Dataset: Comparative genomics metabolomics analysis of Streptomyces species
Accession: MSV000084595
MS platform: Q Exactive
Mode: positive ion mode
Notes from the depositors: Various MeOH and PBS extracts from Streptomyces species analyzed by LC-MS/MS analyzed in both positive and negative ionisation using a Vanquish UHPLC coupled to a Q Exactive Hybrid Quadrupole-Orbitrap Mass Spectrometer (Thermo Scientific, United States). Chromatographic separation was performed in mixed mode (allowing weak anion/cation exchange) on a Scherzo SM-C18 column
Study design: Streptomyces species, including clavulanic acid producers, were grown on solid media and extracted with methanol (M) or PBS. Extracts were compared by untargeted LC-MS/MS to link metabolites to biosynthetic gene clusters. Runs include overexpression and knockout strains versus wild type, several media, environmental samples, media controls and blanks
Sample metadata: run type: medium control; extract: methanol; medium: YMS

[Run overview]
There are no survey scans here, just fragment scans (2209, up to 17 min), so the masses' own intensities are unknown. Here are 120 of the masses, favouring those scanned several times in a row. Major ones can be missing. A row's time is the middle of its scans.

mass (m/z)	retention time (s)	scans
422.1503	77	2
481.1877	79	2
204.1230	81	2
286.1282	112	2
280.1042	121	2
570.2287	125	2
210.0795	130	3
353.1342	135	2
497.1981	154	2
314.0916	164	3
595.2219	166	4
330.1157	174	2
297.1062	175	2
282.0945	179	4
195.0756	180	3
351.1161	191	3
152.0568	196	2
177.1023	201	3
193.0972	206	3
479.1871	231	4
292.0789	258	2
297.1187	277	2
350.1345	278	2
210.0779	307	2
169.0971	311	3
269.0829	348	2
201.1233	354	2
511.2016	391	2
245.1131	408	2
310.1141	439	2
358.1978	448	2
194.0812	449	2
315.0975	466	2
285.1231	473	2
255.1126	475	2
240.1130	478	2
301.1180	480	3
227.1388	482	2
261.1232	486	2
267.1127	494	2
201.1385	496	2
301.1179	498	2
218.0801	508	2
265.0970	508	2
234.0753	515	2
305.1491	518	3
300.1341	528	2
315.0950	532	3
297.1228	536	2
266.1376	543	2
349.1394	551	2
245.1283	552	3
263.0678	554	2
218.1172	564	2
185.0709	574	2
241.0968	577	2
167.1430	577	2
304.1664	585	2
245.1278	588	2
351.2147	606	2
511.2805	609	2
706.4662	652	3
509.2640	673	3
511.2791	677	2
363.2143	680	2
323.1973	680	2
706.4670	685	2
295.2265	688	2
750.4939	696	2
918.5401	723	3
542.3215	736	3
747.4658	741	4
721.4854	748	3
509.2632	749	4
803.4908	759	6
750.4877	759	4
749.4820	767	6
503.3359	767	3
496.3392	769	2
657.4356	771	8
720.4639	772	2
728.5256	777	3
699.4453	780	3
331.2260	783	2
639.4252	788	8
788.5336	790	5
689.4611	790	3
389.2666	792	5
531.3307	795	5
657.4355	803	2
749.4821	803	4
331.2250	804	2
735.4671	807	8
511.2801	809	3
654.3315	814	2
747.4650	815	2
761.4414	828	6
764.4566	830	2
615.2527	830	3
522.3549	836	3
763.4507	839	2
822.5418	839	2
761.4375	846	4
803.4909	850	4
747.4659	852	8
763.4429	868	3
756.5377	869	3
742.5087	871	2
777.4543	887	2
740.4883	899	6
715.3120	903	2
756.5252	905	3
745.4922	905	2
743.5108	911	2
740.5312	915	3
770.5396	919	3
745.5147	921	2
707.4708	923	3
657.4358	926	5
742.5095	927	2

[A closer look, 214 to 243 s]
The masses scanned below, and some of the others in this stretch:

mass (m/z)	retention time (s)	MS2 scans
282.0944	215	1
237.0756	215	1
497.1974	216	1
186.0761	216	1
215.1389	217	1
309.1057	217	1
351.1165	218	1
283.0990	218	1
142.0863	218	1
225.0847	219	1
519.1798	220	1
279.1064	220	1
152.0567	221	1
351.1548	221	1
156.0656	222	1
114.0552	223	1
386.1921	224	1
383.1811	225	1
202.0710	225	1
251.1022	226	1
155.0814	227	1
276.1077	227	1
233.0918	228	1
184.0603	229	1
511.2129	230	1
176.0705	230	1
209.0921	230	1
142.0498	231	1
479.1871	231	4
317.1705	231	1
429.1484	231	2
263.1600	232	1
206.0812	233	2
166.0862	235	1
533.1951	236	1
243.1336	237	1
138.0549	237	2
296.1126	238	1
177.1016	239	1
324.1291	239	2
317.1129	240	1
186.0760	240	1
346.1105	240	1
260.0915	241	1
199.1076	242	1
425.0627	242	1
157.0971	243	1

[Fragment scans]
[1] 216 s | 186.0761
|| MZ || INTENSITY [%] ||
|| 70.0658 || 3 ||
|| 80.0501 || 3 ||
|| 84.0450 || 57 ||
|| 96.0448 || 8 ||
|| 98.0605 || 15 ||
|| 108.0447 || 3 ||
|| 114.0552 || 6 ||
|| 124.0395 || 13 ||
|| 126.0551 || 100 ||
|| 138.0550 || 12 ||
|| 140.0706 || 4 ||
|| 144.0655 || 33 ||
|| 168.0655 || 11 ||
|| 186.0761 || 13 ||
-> Composition C8H12NO4+; not identified further.
Peaks:
84.0450 C4H6NO+
96.0448 C5H6NO+
98.0605 C5H8NO+
114.0552 C5H8NO2+
124.0395 C6H6NO2+
126.0551 C6H8NO2+
138.0550 C7H8NO2+
140.0706 C7H10NO2+
144.0655 C6H10NO3+
168.0655 C8H10NO3+
186.0761 C8H12NO4+ precursor

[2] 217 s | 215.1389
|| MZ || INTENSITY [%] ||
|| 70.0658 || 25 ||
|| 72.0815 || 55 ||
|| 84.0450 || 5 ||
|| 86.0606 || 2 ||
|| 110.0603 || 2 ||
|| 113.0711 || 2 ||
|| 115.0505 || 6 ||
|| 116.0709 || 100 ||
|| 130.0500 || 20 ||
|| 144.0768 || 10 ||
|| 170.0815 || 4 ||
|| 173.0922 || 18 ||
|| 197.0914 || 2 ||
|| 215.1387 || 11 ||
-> Ion C10H19N2O3+, likely [M+H]+ of C10H18N2O3; structure open.
Peaks:
70.0658 C4H8N+
72.0815 C4H10N+
84.0450 C4H6NO+
115.0505 C4H7N2O2+
116.0709 C5H10NO2+
130.0500 C5H8NO3+
173.0922 C7H13N2O3+
215.1387 C10H19N2O3+ precursor

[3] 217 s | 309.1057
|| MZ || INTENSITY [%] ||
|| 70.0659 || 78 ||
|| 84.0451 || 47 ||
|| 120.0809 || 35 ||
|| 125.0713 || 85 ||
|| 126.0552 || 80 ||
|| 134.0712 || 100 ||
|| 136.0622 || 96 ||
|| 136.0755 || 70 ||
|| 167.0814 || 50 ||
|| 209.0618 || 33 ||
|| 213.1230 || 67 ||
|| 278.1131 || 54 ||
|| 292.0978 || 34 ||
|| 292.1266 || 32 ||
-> Best ion formula, uncertain: C12H18N2NaO6+. Another ion of the same compound would help confirm this.
Peaks:
70.0659 C4H8N+
84.0451 C4H6NO+
120.0809 C8H10N+
125.0713 C6H9N2O+
126.0552 C6H8NO2+
136.0755 C8H10NO+
167.0814 C8H11N2O2+
213.1230 C10H17N2O3+

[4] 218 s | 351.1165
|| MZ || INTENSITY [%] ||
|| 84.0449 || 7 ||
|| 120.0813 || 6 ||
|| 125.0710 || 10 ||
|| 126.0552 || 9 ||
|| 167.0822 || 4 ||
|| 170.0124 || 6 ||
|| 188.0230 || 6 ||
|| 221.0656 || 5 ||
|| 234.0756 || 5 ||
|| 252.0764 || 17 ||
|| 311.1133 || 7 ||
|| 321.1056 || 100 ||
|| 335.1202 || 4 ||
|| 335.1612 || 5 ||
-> Neutral losses: CH2O to 321.1056. Small ions: 126.0552 C6H8NO2+, 125.0710 C6H9N2O+, 120.0813 C8H10N+, 84.0449 C4H6NO+.

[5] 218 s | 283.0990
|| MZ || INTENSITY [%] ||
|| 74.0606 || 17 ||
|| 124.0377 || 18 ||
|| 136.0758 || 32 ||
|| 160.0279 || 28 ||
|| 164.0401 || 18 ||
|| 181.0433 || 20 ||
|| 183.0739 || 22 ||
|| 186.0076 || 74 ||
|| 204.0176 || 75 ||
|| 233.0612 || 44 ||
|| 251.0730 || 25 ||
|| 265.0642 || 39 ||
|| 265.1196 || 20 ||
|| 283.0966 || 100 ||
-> Neutral losses: CH4O to 251.0730. Small ions: 74.0606 C3H8NO+.

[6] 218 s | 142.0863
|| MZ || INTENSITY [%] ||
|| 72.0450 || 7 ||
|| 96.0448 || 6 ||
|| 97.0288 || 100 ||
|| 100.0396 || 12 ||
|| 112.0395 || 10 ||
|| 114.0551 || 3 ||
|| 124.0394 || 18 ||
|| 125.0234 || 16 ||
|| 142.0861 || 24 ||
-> Composition C7H12NO2+; not identified further.
Peaks:
72.0450 C3H6NO+
96.0448 C5H6NO+
97.0288 C5H5O2+
100.0396 C4H6NO2+
112.0395 C5H6NO2+
142.0861 C7H12NO2+ precursor
Structure candidates for C7H11NO2 [M+H]+, most likely first:
N,N-dimethyl-4-oxopent-2-enamide, CC(=O)C=CC(=O)N(C)C: 0.18
N-ethyl-4-oxopent-2-enamide, CCNC(=O)C=CC(C)=O: 0.05
not listed: 0.77

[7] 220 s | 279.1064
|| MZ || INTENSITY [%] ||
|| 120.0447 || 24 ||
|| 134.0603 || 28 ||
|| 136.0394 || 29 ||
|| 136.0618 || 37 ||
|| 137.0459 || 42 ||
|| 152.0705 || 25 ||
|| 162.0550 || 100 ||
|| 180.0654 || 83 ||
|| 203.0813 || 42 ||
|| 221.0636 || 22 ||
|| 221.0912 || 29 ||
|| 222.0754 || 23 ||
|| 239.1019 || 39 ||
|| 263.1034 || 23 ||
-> Best ion formula, uncertain: C10H16N4NaO4+. Another ion of the same compound would help confirm this.
Peaks:
120.0447 C7H6NO+
134.0603 C8H8NO+
136.0394 C7H6NO2+
137.0459 C5H5N4O+
152.0705 C8H10NO2+
162.0550 C9H8NO2+
180.0654 C9H10NO3+

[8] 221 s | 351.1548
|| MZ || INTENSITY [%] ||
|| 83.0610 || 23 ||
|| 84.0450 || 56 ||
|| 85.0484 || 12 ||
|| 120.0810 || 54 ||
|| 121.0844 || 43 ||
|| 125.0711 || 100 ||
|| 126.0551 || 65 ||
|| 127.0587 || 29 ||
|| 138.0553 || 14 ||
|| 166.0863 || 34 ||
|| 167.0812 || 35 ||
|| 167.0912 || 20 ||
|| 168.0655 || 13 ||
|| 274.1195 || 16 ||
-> Best ion formula, uncertain: C17H23N2O6+.
Peaks:
83.0610 C4H7N2+
84.0450 C4H6NO+
120.0810 C8H10N+
125.0711 C6H9N2O+
126.0551 C6H8NO2+
138.0553 C7H8NO2+
166.0863 C9H12NO2+
167.0812 C8H11N2O2+
167.0912 C6H15O5+
168.0655 C8H10NO3+
274.1195 C16H18O4+•
Structure candidates for C17H22N2O6 [M+H]+, most likely first:
CC(=O)NC1C2OCC(O2)C(O)C1OC(C)C(=O)Nc1ccccc1: 0.29
not listed: 0.71

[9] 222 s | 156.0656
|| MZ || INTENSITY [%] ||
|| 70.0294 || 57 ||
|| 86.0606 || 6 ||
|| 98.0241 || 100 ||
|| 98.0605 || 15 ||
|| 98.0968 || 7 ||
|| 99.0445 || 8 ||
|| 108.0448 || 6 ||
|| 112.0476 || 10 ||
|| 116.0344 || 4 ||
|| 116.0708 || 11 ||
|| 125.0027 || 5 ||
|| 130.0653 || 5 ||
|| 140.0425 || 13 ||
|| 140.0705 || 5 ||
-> Composition C7H10NO3+; not identified further. Another ion of the same compound would help confirm this.
Peaks:
70.0294 C3H4NO+
86.0606 C4H8NO+
98.0241 C4H4NO2+
98.0605 C5H8NO+
99.0445 C5H7O2+
108.0448 C6H6NO+
116.0344 C4H6NO3+

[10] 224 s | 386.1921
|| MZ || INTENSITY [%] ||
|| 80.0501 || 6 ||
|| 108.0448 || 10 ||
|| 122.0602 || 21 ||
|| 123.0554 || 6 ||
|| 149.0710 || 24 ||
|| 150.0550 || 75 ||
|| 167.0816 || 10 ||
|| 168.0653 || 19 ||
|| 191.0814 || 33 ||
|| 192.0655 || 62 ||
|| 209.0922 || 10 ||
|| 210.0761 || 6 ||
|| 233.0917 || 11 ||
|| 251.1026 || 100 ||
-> Tentative formulas, best first: C17H28N3O7+ 0.63. If right, neutral C17H27N3O7, [M+H]+. Assuming C17H28N3O7+: assigned ions: 251.1026 C12H15N2O4+, 210.0761 C10H12NO4+, 209.0922 C10H13N2O3+, 192.0655 C10H10NO3+, 191.0814 C10H11N2O2+, 168.0653 C8H10NO3+, 167.0816 C8H11N2O2+, 150.0550 C8H8NO2+, 149.0710 C8H9N2O+, 123.0554 C6H7N2O+, 122.0602 C7H8NO+, 108.0448 C6H6NO+, 80.0501 C5H6N+.

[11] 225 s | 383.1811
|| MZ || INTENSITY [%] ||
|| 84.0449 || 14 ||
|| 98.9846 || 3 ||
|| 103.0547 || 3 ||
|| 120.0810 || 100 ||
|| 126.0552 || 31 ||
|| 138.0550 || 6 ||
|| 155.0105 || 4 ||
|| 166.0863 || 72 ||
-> Ion C18H27N2O7+, likely [M+H]+ of C18H26N2O7; structure open.
Peaks:
84.0449 C4H6NO+
120.0810 C8H10N+
126.0552 C6H8NO2+
138.0550 C7H8NO2+
166.0863 C9H12NO2+

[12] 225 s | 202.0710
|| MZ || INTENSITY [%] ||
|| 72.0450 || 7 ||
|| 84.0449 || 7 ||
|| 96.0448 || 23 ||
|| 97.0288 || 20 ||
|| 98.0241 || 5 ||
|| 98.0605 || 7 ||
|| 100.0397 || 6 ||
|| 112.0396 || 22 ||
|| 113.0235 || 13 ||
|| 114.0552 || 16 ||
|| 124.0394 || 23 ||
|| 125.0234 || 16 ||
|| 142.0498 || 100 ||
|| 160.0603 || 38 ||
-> Composition C8H12NO5+; not identified further.
Peaks:
72.0450 C3H6NO+
84.0449 C4H6NO+
96.0448 C5H6NO+
97.0288 C5H5O2+
98.0241 C4H4NO2+
98.0605 C5H8NO+
100.0397 C4H6NO2+
112.0396 C5H6NO2+
113.0235 C5H5O3+
114.0552 C5H8NO2+
124.0394 C6H6NO2+
125.0234 C6H5O3+
142.0498 C6H8NO3+
160.0603 C6H10NO4+
Structure candidates, most likely first:
CC(=O)NC1C(=O)OC(CO)C(O)C1O as [M+H-H2O]+: 0.29
CC(=O)NC1=CC(O)C(CO)OC1=O as [M+H]+: 0.12
CC(=O)NC1C2OCC(O2)C2OC12O as [M+H]+: 0.05
not listed: 0.54

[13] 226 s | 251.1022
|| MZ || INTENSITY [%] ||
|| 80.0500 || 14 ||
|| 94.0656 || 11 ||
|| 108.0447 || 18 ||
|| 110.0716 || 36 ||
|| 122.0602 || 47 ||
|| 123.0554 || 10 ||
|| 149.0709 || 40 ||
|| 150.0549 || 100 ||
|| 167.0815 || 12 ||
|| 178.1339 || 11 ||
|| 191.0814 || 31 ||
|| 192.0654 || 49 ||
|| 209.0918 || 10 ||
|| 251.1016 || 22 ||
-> Composition C12H15N2O4+; not identified further.
Peaks:
80.0500 C5H6N+
94.0656 C6H8N+
108.0447 C6H6NO+
122.0602 C7H8NO+
123.0554 C6H7N2O+
149.0709 C8H9N2O+
150.0549 C8H8NO2+
167.0815 C8H11N2O2+
191.0814 C10H11N2O2+
192.0654 C10H10NO3+
209.0918 C10H13N2O3+
251.1016 C12H15N2O4+ precursor

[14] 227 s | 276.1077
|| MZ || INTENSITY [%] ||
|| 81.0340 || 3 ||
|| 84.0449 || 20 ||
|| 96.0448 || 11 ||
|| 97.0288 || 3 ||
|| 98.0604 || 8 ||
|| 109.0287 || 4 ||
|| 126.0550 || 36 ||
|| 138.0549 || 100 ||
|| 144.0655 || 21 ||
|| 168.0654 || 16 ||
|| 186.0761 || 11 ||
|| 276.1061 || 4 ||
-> Composition C11H18NO7+; not identified further.
Peaks:
84.0449 C4H6NO+
96.0448 C5H6NO+
98.0604 C5H8NO+
126.0550 C6H8NO2+
138.0549 C7H8NO2+
144.0655 C6H10NO3+
168.0654 C8H10NO3+
186.0761 C8H12NO4+
276.1061 C11H18NO7+ precursor

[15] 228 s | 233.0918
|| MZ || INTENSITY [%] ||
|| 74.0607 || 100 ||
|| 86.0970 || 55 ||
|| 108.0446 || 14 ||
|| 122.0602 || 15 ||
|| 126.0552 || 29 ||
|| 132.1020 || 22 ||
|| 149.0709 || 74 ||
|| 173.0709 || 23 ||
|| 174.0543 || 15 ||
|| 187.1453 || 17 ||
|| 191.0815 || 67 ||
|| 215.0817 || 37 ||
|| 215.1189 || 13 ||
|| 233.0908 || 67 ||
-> Neutral losses: H2O to 215.0817, C2H2O to 191.0815, C2H4O2 to 173.0709. Small ions: 173.0709 C10H9N2O+, 149.0709 C8H9N2O+, 126.0552 C6H8NO2+, 122.0602 C7H8NO+, 108.0446 C6H6NO+, 86.0970 C5H12N+.

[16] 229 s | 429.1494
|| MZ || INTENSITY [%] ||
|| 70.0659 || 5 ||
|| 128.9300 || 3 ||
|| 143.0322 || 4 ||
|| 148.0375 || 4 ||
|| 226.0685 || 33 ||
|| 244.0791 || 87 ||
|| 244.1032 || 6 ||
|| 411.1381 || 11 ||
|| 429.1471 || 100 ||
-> Ion C16H26N2NaO10+, likely [M+Na]+ of C16H26N2O10; structure open.
Peaks:
70.0659 C4H8N+
143.0322 C4H8NaO4+
148.0375 C6H7NNaO2+
226.0685 C8H13NNaO5+
244.0791 C8H15NNaO6+
244.1032 C7H18NO8+
411.1381 C16H24N2NaO9+
429.1471 C16H26N2NaO10+ precursor
Structure candidates for C16H26N2O10 [M+Na]+, most likely first:
CC(=O)NC1C(OC2C(CO)OC3OC(C)=NC3C2O)OC(CO)C(O)C1O: 0.25
CC(=O)NC1C(OC2C3COC(O3)C(NC(C)=O)C2O)OC(CO)C(O)C1O: 0.04
not listed: 0.71

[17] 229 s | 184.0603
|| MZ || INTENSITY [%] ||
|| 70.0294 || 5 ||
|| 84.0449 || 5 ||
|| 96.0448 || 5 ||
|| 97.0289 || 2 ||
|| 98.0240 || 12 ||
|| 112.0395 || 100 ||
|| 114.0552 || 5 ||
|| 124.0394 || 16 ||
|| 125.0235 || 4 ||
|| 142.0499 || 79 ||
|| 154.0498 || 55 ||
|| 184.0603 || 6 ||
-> Composition C8H10NO4+; not identified further.
Peaks:
70.0294 C3H4NO+
84.0449 C4H6NO+
96.0448 C5H6NO+
98.0240 C4H4NO2+
112.0395 C5H6NO2+
114.0552 C5H8NO2+
124.0394 C6H6NO2+
142.0499 C6H8NO3+
154.0498 C7H8NO3+
184.0603 C8H10NO4+ precursor

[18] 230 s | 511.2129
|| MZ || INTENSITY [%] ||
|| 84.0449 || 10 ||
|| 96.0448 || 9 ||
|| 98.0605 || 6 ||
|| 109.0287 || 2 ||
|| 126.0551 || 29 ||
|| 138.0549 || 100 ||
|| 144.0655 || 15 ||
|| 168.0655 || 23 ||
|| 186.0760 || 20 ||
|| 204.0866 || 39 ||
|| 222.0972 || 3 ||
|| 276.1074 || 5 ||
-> Composition C20H35N2O13+; not identified further.
Peaks:
84.0449 C4H6NO+
96.0448 C5H6NO+
98.0605 C5H8NO+
126.0551 C6H8NO2+
138.0549 C7H8NO2+
144.0655 C6H10NO3+
168.0655 C8H10NO3+
186.0760 C8H12NO4+
204.0866 C8H14NO5+
276.1074 C11H18NO7+

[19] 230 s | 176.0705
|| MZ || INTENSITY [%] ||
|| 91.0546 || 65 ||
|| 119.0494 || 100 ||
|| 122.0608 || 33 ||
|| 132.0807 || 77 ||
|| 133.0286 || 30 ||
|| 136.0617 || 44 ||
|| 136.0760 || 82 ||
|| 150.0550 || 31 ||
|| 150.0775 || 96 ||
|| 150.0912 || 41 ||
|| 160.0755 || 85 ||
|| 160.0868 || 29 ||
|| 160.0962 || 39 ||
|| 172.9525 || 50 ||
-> Ion C10H10NO2+, likely [M+H]+ of C10H9NO2; structure open.
Peaks:
91.0546 C7H7+
119.0494 C8H7O+
122.0608 C7H8NO+
132.0807 C9H10N+
133.0286 C8H5O2+
150.0550 C8H8NO2+

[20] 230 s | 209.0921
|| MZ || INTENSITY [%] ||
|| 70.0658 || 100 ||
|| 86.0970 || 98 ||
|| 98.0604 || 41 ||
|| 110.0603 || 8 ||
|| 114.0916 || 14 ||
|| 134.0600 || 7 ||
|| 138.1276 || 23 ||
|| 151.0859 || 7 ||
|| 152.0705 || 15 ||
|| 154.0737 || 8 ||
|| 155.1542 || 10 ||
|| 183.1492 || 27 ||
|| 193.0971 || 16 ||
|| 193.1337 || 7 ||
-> Best ion formula, uncertain: C10H13N2O3+.

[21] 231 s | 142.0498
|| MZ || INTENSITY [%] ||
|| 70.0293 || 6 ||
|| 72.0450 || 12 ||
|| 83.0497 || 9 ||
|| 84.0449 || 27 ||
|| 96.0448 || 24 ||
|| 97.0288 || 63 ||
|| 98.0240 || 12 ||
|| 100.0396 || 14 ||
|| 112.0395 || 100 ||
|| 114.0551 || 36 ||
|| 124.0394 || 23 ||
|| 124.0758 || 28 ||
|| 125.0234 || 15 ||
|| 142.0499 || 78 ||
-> Composition C6H8NO3+; not identified further.
Peaks:
70.0293 C3H4NO+
72.0450 C3H6NO+
83.0497 C5H7O+
84.0449 C4H6NO+
96.0448 C5H6NO+
97.0288 C5H5O2+
98.0240 C4H4NO2+
100.0396 C4H6NO2+
112.0395 C5H6NO2+
114.0551 C5H8NO2+
124.0394 C6H6NO2+
125.0234 C6H5O3+
142.0499 C6H8NO3+ precursor

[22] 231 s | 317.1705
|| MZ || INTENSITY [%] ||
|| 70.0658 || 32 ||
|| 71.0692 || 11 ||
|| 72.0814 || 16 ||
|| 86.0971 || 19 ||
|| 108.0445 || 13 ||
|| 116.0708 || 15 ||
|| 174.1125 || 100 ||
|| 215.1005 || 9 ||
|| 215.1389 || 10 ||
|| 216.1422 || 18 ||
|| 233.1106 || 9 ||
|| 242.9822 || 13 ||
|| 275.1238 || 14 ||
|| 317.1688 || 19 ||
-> Ion C14H25N2O6+, likely [M+H]+ of C14H24N2O6; structure open.
Peaks:
70.0658 C4H8N+
72.0814 C4H10N+
86.0971 C5H12N+
108.0445 C6H6NO+
116.0708 C5H10NO2+
174.1125 C8H16NO3+
215.1389 C10H19N2O3+
275.1238 C11H19N2O6+
317.1688 C14H25N2O6+ precursor

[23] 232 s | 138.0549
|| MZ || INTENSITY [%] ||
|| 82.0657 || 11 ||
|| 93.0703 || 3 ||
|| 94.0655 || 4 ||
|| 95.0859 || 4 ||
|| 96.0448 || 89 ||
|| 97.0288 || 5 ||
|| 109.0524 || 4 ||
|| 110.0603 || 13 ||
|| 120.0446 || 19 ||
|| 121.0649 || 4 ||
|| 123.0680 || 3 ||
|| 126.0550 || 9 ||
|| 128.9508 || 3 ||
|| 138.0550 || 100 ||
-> Composition C7H8NO2+; not identified further. May be an in-source fragment.
Peaks:
82.0657 C5H8N+
94.0655 C6H8N+
96.0448 C5H6NO+
97.0288 C5H5O2+
110.0603 C6H8NO+
120.0446 C7H6NO+
138.0550 C7H8NO2+ precursor

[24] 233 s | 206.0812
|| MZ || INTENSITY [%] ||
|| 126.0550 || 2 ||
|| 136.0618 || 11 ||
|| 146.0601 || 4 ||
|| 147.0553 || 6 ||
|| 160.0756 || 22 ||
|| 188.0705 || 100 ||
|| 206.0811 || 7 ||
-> Ion C11H12NO3+, likely [M+H]+ of C11H11NO3; structure open.
Peaks:
146.0601 C9H8NO+
160.0756 C10H10NO+
188.0705 C11H10NO2+
206.0811 C11H12NO3+ precursor

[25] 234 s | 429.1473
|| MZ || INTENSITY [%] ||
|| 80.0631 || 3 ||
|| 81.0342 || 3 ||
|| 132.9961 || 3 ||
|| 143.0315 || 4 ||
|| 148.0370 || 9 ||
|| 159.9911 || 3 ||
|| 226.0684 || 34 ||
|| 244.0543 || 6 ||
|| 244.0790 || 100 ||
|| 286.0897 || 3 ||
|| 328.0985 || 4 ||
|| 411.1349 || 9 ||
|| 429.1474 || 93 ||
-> Ion C16H26N2NaO10+, likely [M+Na]+ of C16H26N2O10; structure open.
Peaks:
143.0315 C4H8NaO4+
148.0370 C6H7NNaO2+
226.0684 C8H13NNaO5+
244.0790 C8H15NNaO6+
429.1474 C16H26N2NaO10+ precursor
Structure candidates for C16H26N2O10 [M+Na]+, most likely first:
CC(=O)NC1C(OC2C(CO)OC3OC(C)=NC3C2O)OC(CO)C(O)C1O: 0.25
CC(=O)NC1C(OC2C3COC(O3)C(NC(C)=O)C2O)OC(CO)C(O)C1O: 0.04
not listed: 0.71

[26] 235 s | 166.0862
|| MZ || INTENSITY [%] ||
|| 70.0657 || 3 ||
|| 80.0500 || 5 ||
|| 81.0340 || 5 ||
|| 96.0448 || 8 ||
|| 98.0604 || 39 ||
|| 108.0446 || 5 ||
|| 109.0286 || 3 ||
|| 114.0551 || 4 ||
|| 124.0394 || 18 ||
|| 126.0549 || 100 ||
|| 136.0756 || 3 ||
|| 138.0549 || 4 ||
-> Composition C9H12NO2+; not identified further.
Peaks:
80.0500 C5H6N+
81.0340 C5H5O+
96.0448 C5H6NO+
98.0604 C5H8NO+
108.0446 C6H6NO+
124.0394 C6H6NO2+
126.0549 C6H8NO2+

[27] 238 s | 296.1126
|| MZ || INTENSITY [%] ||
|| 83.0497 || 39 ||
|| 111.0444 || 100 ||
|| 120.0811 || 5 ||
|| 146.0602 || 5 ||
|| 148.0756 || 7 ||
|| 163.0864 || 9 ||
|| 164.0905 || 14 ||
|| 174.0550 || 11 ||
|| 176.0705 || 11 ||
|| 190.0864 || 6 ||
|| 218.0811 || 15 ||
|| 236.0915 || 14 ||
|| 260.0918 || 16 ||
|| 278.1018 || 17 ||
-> Best ion formula, uncertain: C14H18NO6+.
Peaks:
83.0497 C5H7O+
111.0444 C6H7O2+
120.0811 C8H10N+
146.0602 C9H8NO+
148.0756 C9H10NO+
174.0550 C10H8NO2+
176.0705 C10H10NO2+
190.0864 C11H12NO2+
218.0811 C12H12NO3+
236.0915 C12H14NO4+
260.0918 C14H14NO4+
278.1018 C14H16NO5+

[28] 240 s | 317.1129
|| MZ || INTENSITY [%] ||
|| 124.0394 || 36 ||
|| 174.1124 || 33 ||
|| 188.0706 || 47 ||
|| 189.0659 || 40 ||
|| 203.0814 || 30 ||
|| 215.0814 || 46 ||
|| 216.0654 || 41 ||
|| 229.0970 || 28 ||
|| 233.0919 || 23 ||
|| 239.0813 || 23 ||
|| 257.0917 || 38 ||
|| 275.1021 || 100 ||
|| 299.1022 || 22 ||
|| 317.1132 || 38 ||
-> Ion C16H17N2O5+, likely [M+H]+ of C16H16N2O5; structure open.
Peaks:
124.0394 C6H6NO2+
188.0706 C11H10NO2+
189.0659 C10H9N2O2+
203.0814 C11H11N2O2+
215.0814 C12H11N2O2+
216.0654 C12H10NO3+
229.0970 C13H13N2O2+
233.0919 C12H13N2O3+
239.0813 C14H11N2O2+
257.0917 C14H13N2O3+
275.1021 C14H15N2O4+
299.1022 C16H15N2O4+
317.1132 C16H17N2O5+ precursor

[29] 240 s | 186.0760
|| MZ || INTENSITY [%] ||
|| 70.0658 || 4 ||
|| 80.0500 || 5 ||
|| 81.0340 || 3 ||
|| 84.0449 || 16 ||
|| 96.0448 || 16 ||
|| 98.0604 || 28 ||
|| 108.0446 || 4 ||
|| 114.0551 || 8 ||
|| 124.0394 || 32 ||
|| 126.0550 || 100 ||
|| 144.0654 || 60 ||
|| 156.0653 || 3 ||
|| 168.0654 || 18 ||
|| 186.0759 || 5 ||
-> Composition C8H12NO4+; not identified further.
Peaks:
70.0658 C4H8N+
80.0500 C5H6N+
84.0449 C4H6NO+
96.0448 C5H6NO+
98.0604 C5H8NO+
114.0551 C5H8NO2+
124.0394 C6H6NO2+
126.0550 C6H8NO2+
144.0654 C6H10NO3+
168.0654 C8H10NO3+
186.0759 C8H12NO4+ precursor

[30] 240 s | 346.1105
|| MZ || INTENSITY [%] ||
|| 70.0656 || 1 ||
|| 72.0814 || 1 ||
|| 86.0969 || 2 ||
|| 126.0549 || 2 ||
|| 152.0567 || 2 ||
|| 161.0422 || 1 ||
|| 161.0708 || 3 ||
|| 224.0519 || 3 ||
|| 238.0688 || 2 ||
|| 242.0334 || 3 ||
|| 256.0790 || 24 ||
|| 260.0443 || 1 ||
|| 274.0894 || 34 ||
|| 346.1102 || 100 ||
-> Ion C12H21NNaO9+, likely [M+Na]+ of C12H21NO9; structure open. Class: Organooxygen compounds.
Peaks:
86.0969 C5H12N+
126.0549 C6H8NO2+
161.0422 C4H10NaO5+
238.0688 C9H13NNaO5+
256.0790 C9H15NNaO6+
274.0894 C9H17NNaO7+
346.1102 C12H21NNaO9+ precursor

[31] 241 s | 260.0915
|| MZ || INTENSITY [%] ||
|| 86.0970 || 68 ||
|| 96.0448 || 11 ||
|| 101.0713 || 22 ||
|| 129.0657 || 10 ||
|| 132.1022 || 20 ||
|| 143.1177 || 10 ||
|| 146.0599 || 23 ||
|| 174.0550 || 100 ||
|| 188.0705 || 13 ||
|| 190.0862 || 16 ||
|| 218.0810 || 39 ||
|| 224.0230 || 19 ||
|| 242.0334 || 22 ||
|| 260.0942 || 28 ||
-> Composition C14H14NO4+; not identified further.
Peaks:
96.0448 C5H6NO+
146.0599 C9H8NO+
174.0550 C10H8NO2+
188.0705 C11H10NO2+
190.0862 C11H12NO2+
218.0810 C12H12NO3+
260.0942 C14H14NO4+ precursor

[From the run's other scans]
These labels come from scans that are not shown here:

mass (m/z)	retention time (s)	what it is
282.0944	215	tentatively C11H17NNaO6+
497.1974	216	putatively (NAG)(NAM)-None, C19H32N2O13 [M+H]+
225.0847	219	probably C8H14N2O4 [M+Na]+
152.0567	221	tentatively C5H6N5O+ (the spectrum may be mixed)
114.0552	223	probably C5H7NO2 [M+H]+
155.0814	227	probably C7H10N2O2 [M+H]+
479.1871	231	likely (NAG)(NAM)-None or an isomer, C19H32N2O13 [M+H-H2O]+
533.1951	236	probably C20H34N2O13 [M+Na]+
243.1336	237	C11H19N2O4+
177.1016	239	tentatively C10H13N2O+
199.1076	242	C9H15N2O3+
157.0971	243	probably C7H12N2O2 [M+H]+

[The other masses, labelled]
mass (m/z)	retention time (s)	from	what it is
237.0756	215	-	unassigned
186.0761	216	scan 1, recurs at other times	C8H12NO4+ (perhaps background, or a peak's tail)
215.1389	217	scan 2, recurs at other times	probably C10H18N2O3 [M+H]+ (perhaps background, or a peak's tail)
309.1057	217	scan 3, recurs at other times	tentatively C12H18N2NaO6+ (perhaps background, or a peak's tail)
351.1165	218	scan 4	unassigned
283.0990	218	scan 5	unassigned
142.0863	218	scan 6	C7H12NO2+
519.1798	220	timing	probably [M+Na]+ of the molecule that gives 497.1974 (putatively (NAG)(NAM)-None)
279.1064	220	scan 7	tentatively C10H16N4NaO4+
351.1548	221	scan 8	tentatively C17H23N2O6+
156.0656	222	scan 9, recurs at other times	probably C7H10NO3+ (perhaps background, or a peak's tail)
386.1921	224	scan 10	unassigned
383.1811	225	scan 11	probably C18H26N2O7 [M+H]+
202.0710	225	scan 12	C8H12NO5+
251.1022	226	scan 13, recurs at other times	C12H15N2O4+ (perhaps background, or a peak's tail)
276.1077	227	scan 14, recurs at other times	C11H18NO7+ (perhaps background, or a peak's tail)
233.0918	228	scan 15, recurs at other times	unassigned (perhaps background, or a peak's tail)
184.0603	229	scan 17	C8H10NO4+
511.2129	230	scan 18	C20H35N2O13+
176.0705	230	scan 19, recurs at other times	probably C10H9NO2 [M+H]+ (perhaps background, or a peak's tail)
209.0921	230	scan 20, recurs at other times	tentatively C10H13N2O3+ (perhaps background, or a peak's tail)
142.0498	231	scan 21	C6H8NO3+
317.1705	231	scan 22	probably C14H24N2O6 [M+H]+
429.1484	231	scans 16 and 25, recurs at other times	probably C16H26N2O10 [M+Na]+ (perhaps background, or a peak's tail)
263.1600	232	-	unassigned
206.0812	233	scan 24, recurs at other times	probably C11H11NO3 [M+H]+ (perhaps background, or a peak's tail)
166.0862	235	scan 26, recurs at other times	C9H12NO2+ (perhaps background, or a peak's tail)
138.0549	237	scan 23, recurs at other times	C7H8NO2+ (perhaps background, or a peak's tail)
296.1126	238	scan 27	tentatively C14H18NO6+
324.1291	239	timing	probably [M+H]+ of the molecule that gives 346.1105 (C12H21NO9)
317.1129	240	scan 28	probably C16H16N2O5 [M+H]+
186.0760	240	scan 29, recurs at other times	C8H12NO4+ (perhaps background, or a peak's tail)
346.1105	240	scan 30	probably C12H21NO9 [M+Na]+
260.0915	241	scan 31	C14H14NO4+
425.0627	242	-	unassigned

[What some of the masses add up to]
- At 216 s, 2 masses probably come from one molecule, putatively (NAG)(NAM)-None (C19H32N2O13): 497.1974 [M+H]+ and 519.1798 [M+Na]+.
- At 240 s, 2 masses probably come from one molecule, C12H21NO9: 346.1105 [M+Na]+ and 324.1291 [M+H]+.